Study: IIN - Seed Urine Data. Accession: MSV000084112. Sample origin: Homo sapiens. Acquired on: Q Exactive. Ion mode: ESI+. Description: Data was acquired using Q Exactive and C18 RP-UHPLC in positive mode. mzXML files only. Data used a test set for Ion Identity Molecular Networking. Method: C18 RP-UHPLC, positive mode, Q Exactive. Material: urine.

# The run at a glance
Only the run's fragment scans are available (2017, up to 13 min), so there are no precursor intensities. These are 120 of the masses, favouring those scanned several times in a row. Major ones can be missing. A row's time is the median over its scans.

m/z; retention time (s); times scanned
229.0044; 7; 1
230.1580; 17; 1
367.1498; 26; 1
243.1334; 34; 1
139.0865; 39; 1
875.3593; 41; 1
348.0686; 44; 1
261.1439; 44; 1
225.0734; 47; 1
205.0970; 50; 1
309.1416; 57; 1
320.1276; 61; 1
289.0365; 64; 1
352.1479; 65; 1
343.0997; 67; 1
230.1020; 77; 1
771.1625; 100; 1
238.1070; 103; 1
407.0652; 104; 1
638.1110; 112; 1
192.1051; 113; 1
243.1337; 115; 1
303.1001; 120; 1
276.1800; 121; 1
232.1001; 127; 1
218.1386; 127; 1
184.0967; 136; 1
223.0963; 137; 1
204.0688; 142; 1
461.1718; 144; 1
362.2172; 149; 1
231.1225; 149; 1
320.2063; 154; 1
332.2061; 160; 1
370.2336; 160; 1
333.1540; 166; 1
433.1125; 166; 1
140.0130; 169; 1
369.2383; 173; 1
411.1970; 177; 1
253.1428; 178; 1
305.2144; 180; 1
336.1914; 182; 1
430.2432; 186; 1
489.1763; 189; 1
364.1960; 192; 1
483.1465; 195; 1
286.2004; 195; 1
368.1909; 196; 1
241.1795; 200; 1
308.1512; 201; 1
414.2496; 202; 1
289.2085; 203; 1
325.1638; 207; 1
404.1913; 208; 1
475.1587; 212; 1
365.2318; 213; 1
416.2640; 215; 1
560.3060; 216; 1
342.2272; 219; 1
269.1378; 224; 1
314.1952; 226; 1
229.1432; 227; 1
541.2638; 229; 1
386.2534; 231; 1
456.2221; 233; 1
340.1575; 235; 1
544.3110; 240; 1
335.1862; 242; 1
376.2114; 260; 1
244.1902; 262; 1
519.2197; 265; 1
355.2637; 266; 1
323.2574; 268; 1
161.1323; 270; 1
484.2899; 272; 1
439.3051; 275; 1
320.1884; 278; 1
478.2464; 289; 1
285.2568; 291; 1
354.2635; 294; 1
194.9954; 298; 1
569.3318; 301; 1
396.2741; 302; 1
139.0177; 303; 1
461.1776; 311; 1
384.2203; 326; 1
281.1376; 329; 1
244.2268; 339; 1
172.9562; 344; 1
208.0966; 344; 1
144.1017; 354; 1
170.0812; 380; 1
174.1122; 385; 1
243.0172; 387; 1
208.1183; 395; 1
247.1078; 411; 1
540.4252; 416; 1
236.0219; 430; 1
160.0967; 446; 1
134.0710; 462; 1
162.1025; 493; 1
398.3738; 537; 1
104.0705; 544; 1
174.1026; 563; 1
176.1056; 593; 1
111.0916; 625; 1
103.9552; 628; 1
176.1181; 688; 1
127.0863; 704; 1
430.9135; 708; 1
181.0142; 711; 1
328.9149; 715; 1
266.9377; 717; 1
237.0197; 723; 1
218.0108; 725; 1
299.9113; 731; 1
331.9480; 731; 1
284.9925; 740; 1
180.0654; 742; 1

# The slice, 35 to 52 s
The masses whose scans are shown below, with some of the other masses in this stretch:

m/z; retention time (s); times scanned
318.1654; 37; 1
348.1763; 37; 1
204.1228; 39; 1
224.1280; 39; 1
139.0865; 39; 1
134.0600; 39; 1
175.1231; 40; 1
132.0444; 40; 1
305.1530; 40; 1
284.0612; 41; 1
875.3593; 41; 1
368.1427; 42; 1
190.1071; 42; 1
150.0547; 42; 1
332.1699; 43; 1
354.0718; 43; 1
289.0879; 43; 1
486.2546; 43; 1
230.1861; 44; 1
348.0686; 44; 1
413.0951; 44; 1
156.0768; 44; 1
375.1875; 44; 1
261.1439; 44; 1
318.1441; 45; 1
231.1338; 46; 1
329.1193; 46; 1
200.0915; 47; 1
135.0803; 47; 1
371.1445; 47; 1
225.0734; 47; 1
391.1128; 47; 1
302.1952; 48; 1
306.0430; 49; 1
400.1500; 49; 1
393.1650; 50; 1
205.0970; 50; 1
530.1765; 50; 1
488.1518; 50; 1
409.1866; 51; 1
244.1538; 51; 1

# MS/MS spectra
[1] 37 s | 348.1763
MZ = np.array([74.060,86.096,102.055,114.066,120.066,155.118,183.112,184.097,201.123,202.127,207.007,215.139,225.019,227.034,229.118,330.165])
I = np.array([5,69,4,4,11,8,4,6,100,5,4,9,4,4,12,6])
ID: Ion C14H26N3O7+, likely [M+H]+ of C14H25N3O7; structure open.
Annotated peaks:
74.060 C3H8NO+
86.096 C5H12N+
102.055 C4H8NO2+
120.066 C4H10NO3+
155.118 C8H15N2O+
184.097 C9H14NO3+
201.123 C9H17N2O3+
215.139 C10H19N2O3+
229.118 C10H17N2O4+
330.165 C14H24N3O6+
Candidates for C14H25N3O7 [M+H]+, with the chance of each:
Asp-Leu-Thr, CC(C)CC(NC(=O)C(N)CC(=O)O)C(=O)NC(C(=O)O)C(C)O 20%
Asp-Ile-Thr, CCC(C)C(NC(=O)C(N)CC(=O)O)C(=O)NC(C(=O)O)C(C)O 13%
not listed 67%

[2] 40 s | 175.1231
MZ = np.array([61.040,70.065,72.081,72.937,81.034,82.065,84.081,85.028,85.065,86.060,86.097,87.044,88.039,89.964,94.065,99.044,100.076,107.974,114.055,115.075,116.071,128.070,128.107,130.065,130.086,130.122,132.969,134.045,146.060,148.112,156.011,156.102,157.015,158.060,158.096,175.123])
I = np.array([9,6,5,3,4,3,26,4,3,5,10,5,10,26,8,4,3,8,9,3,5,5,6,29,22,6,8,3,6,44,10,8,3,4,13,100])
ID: Ion formula C11H15N2+; adduct and structure open. Possibly formed in the source.

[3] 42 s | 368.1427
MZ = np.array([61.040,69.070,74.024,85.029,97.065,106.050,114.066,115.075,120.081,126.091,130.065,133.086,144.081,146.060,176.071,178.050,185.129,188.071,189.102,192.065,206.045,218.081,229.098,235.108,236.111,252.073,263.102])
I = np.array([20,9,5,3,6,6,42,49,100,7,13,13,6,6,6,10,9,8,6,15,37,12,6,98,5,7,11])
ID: Ion C16H22N3O7+, likely [M+H]+ of C16H21N3O7; structure open.
Annotated peaks:
69.070 C5H9+
74.024 C2H4NO2+
97.065 C6H9O+
106.050 C3H8NO3+
114.066 C4H8N3O+
115.075 C6H11O2+
120.081 C8H10N+
126.091 C7H12NO+
130.065 C9H8N+
133.086 C6H13O3+
144.081 C10H10N+
146.060 C9H8NO+
176.071 C10H10NO2+
178.050 C9H8NO3+
185.129 C9H17N2O2+
188.071 C11H10NO2+
189.102 C11H13N2O+
192.065 C10H10NO3+
206.045 C10H8NO4+
218.081 C12H12NO3+
229.098 C13H13N2O2+
235.108 C12H15N2O3+
263.102 C13H15N2O4+
Candidates for C16H21N3O7 [M+H]+, with the chance of each:
Asp-Phe-Ser, NC(CC(=O)O)C(=O)NC(Cc1ccccc1)C(=O)NC(CO)C(=O)O 49%
Phe-Asp-Ser, NC(Cc1ccccc1)C(=O)NC(CC(=O)O)C(=O)NC(CO)C(=O)O 4%
not listed 47%

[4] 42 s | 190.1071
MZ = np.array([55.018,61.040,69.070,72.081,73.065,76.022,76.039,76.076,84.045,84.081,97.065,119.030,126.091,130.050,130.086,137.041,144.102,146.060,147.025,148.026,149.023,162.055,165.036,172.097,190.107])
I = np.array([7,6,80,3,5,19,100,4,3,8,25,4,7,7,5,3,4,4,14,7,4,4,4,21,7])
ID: Ion formula C8H16NO4+; adduct and structure open. Likely class: Carboxylic acids and derivatives.
Annotated peaks:
55.018 C3H3O+
69.070 C5H9+
73.065 C4H9O+
76.039 C2H6NO2+
76.076 C3H10NO+
84.081 C5H10N+
97.065 C6H9O+
126.091 C7H12NO+
130.050 C5H8NO3+
130.086 C6H12NO2+
144.102 C7H14NO2+
172.097 C8H14NO3+
190.107 C8H16NO4+ (precursor)

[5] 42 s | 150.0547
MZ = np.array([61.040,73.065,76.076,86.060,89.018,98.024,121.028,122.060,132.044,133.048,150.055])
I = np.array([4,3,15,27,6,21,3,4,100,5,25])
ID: Ion C8H8NO2+, likely [M+H]+ of C8H7NO2; structure open.
Annotated peaks:
98.024 C4H4NO2+
132.044 C8H6NO+
150.055 C8H8NO2+ (precursor)
Candidates for C8H7NO2 [M+H]+, with the chance of each:
3H-indole-2,3-diol, OC1=Nc2ccccc2C1O 22%
not listed 78%

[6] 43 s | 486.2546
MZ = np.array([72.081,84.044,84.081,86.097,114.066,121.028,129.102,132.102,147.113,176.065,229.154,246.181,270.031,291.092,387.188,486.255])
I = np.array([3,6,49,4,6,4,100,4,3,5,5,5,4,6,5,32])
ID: Ion formula C21H36N5O8+; adduct and structure open.
Annotated peaks:
84.044 C4H6NO+
84.081 C5H10N+
86.097 C5H12N+
114.066 C4H8N3O+
129.102 C6H13N2O+
229.154 C11H21N2O3+
246.181 C11H24N3O3+
291.092 C9H15N4O7+
387.188 C16H27N4O7+
486.255 C21H36N5O8+ (precursor)

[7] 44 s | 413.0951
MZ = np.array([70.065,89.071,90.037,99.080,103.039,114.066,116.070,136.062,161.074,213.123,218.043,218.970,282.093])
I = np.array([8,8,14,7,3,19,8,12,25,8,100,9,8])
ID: Ion formula C18H18N2NaO8+; adduct and structure open. This ion alone may not settle the call.
Annotated peaks:
70.065 C4H8N+
89.071 C3H9N2O+
99.080 C6H11O+
116.070 C5H10NO2+
136.062 C7H8N2O+•
218.043 C9H9NNaO4+

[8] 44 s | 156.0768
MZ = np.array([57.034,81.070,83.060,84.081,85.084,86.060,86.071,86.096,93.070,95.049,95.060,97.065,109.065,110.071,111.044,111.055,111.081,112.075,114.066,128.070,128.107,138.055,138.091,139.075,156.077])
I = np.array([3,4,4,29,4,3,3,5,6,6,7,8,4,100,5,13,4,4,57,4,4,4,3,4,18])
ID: Ion C6H10N3O2+, likely [M+H]+ of C6H9N3O2; structure open.
Annotated peaks:
83.060 C4H7N2+
84.081 C5H10N+
95.060 C5H7N2+
110.071 C5H8N3+
111.055 C5H7N2O+
114.066 C4H8N3O+
156.077 C6H10N3O2+ (precursor)
Candidates for C6H9N3O2 [M+H]+, with the chance of each:
histidine, NC(Cc1c[nH]cn1)C(=O)O 49%
not listed 51%

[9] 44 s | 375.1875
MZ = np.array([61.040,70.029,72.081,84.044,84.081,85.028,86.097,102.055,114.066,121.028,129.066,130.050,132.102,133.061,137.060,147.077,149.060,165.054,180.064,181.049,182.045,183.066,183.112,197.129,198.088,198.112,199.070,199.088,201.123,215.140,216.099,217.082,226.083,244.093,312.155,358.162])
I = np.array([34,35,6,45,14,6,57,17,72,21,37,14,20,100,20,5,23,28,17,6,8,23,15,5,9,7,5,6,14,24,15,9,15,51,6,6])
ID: Ion C15H27N4O7+, likely [M+H]+ of C15H26N4O7; structure open.
Annotated peaks:
70.029 C3H4NO+
72.081 C4H10N+
84.044 C4H6NO+
84.081 C5H10N+
85.028 C4H5O2+
86.097 C5H12N+
102.055 C4H8NO2+
114.066 C4H8N3O+
121.028 C7H5O2+
129.066 C5H9N2O2+
130.050 C5H8NO3+
132.102 C6H14NO2+
133.061 C4H9N2O3+
137.060 C8H9O2+
147.077 C5H11N2O3+
149.060 C9H9O2+
165.054 C9H9O3+
181.049 C9H9O4+
182.045 C8H8NO4+
183.112 C9H15N2O2+
197.129 C10H17N2O2+
198.088 C8H12N3O3+
198.112 C10H16NO3+
201.123 C9H17N2O3+
215.140 C10H19N2O3+
216.099 C8H14N3O4+
217.082 C8H13N2O5+
226.083 C9H12N3O4+
244.093 C9H14N3O5+
312.155 C14H22N3O5+
358.162 C15H24N3O7+

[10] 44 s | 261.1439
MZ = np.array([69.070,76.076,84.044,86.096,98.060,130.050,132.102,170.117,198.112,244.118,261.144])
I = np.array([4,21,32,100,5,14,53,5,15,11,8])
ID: C11H20N2O5, seen as [M+H]+. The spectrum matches gamma-Glutamylleucine, CC(C)CC(NC(=O)CCC(N)C(=O)O)C(=O)O (MSI level 2). No standard was run, so an isomer is possible. Compound class: Organic acids and derivatives > Carboxylic acids and derivatives.
Annotated peaks:
84.044 C4H6NO+
86.096 C5H12N+
130.050 C5H8NO3+
132.102 C6H14NO2+
170.117 C9H16NO2+
198.112 C10H16NO3+
244.118 C11H18NO5+
261.144 C11H21N2O5+ (precursor)

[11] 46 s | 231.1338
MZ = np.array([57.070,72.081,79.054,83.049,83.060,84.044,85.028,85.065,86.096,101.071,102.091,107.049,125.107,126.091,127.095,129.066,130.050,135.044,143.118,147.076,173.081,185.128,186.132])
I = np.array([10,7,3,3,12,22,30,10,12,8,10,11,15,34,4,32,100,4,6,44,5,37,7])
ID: Ion C10H19N2O4+, likely [M+H]+ of C10H18N2O4; structure open. Likely class: Carboxylic acids and derivatives.
Annotated peaks:
57.070 C4H9+
72.081 C4H10N+
83.060 C4H7N2+
84.044 C4H6NO+
85.028 C4H5O2+
85.065 C5H9O+
86.096 C5H12N+
101.071 C4H9N2O+
102.091 C5H12NO+
107.049 C7H7O+
125.107 C7H13N2+
126.091 C7H12NO+
129.066 C5H9N2O2+
130.050 C5H8NO3+
143.118 C7H15N2O+
147.076 C5H11N2O3+
173.081 C8H13O4+
185.128 C9H17N2O2+
Candidates for C10H18N2O4 [M+H]+, with the chance of each:
valerylglutamine, CCCCC(=O)NC(CCC(N)=O)C(=O)O 21%
isovalerylglutamine, CC(C)CC(=O)NC(CCC(N)=O)C(=O)O 6%
not listed 73%

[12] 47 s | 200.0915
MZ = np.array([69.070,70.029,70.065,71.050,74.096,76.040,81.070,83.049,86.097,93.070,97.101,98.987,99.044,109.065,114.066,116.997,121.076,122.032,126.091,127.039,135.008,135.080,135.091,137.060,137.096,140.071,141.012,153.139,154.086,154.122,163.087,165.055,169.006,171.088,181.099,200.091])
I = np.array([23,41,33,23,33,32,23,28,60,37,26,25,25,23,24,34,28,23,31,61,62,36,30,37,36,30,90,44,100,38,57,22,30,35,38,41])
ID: Ion formula C9H14NO4+; adduct and structure open. Likely class: Carboxylic acids and derivatives.
Annotated peaks:
69.070 C5H9+
70.029 C3H4NO+
70.065 C4H8N+
71.050 C4H7O+
76.040 C2H6NO2+
81.070 C6H9+
83.049 C5H7O+
86.097 C5H12N+
93.070 C7H9+
97.101 C7H13+
99.044 C5H7O2+
109.065 C7H9O+
126.091 C7H12NO+
127.039 C6H7O3+
137.060 C8H9O2+
140.071 C7H10NO2+
154.086 C8H12NO2+
165.055 C9H9O3+
200.091 C9H14NO4+ (precursor)

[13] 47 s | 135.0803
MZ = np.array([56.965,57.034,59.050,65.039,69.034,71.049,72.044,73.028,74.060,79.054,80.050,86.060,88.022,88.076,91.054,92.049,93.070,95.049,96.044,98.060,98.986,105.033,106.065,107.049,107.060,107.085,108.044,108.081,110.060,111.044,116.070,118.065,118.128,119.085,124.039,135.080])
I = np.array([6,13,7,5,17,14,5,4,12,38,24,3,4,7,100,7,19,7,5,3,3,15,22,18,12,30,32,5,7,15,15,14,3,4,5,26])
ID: Ion formula C9H11O+; adduct and structure open.
Annotated peaks:
57.034 C3H5O+
59.050 C3H7O+
65.039 C5H5+
69.034 C4H5O+
71.049 C4H7O+
79.054 C6H7+
91.054 C7H7+
93.070 C7H9+
95.049 C6H7O+
105.033 C7H5O+
107.049 C7H7O+
107.085 C8H11+
135.080 C9H11O+ (precursor)
Candidates for C9H10O [M+H]+, with the chance of each:
4-Ethylbenzaldehyde, CCc1ccc(C=O)cc1 12%
3-cyclohexa-2,4-dien-1-ylprop-2-enal, O=CC=CC1C=CC=CC1 4%
2-Vinylanisole, C=Cc1ccccc1OC 3%
not listed 81%

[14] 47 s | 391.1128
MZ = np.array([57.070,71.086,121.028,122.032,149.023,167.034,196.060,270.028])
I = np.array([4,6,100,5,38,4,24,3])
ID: Ion formula C18H19N2O8+; adduct and structure open.
Annotated peaks:
71.086 C5H11+
121.028 C7H5O2+
149.023 C8H5O3+
196.060 C9H10NO4+

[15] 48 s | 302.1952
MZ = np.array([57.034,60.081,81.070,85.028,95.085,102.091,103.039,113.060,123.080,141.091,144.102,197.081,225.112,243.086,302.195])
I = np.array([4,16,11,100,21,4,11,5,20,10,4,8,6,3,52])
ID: CAR 8:1;O, C15H27NO5, [M+H]+; acylcarnitine by its class-specific fragments.
Annotated peaks:
57.034 C3H5O+
60.081 C3H10N+
81.070 C6H9+
85.028 C4H5O2+
95.085 C7H11+
103.039 C4H7O3+
113.060 C6H9O2+
123.080 C8H11O+
141.091 C8H13O2+
144.102 C7H14NO2+
225.112 C12H17O4+
302.195 C15H28NO5+ (precursor)

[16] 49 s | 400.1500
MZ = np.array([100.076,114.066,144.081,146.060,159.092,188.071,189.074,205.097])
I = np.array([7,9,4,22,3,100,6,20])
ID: Level 4: C20H21N3O6 | [M+H]+.
Annotated peaks:
100.076 C5H10NO+
114.066 C4H8N3O+
146.060 C9H8NO+
188.071 C11H10NO2+
205.097 C11H13N2O2+

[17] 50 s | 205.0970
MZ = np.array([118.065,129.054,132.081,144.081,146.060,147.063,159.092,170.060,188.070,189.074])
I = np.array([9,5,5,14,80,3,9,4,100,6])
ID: [M+H]+ of Tryptophan (C11H12N2O2); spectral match. NC(Cc1c[nH]c2ccccc12)C(=O)O Ambiguous: O=C(O)CNCc1c[nH]c2ccccc12 fits too. Belongs to Organoheterocyclic compounds / Indoles and derivatives.
Annotated peaks:
118.065 C8H8N+
132.081 C9H10N+
144.081 C10H10N+
146.060 C9H8NO+
159.092 C10H11N2+
170.060 C11H8NO+
188.070 C11H10NO2+

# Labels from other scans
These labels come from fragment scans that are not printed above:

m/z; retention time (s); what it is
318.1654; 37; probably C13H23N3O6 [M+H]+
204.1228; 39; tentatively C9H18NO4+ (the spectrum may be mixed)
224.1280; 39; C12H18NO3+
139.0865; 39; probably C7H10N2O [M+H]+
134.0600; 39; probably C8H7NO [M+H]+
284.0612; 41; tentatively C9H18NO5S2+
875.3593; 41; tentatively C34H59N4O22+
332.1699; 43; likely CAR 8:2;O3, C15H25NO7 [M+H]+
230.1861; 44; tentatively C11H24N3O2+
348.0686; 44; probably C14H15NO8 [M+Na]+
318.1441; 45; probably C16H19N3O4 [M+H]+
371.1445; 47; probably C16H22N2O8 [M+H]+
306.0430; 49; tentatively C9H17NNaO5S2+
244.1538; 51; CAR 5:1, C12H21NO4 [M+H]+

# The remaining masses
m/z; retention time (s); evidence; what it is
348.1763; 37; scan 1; probably C14H25N3O7 [M+H]+
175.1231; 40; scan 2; probably C11H15N2+
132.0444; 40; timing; probably [M+H-H2O]+ of the molecule that gives 150.0547 (C8H7NO2)
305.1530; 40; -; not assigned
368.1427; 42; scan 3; probably C16H21N3O7 [M+H]+
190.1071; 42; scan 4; C8H16NO4+
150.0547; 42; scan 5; probably C8H7NO2 [M+H]+
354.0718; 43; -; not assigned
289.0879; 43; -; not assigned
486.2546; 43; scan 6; C21H36N5O8+
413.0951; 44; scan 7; probably C18H18N2NaO8+
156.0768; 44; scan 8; probably C6H9N3O2 [M+H]+
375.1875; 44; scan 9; probably C15H26N4O7 [M+H]+
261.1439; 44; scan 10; putatively gamma-Glutamylleucine or an isomer, C11H20N2O5 [M+H]+
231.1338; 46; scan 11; probably C10H18N2O4 [M+H]+
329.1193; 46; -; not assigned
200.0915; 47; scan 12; C9H14NO4+
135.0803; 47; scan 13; C9H11O+
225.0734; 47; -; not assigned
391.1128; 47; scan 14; C18H19N2O8+
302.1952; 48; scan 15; CAR 8:1;O, C15H27NO5 [M+H]+
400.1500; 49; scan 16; probably C20H21N3O6 [M+H]+
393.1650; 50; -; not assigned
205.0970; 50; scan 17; putatively Tryptophan or an isomer, C11H12N2O2 [M+H]+
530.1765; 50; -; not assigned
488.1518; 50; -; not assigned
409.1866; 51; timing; probably [2M+H]+ of the molecule that gives 205.0970 (putatively Tryptophan or an isomer)

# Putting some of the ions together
- At 42 s, 2 masses probably come from one molecule, C8H7NO2: 150.0547 [M+H]+ and 132.0444 [M+H-H2O]+.
- At 50 s, 2 masses probably come from one molecule, putatively Tryptophan or an isomer (C11H12N2O2): 205.0970 [M+H]+ and 409.1866 [2M+H]+.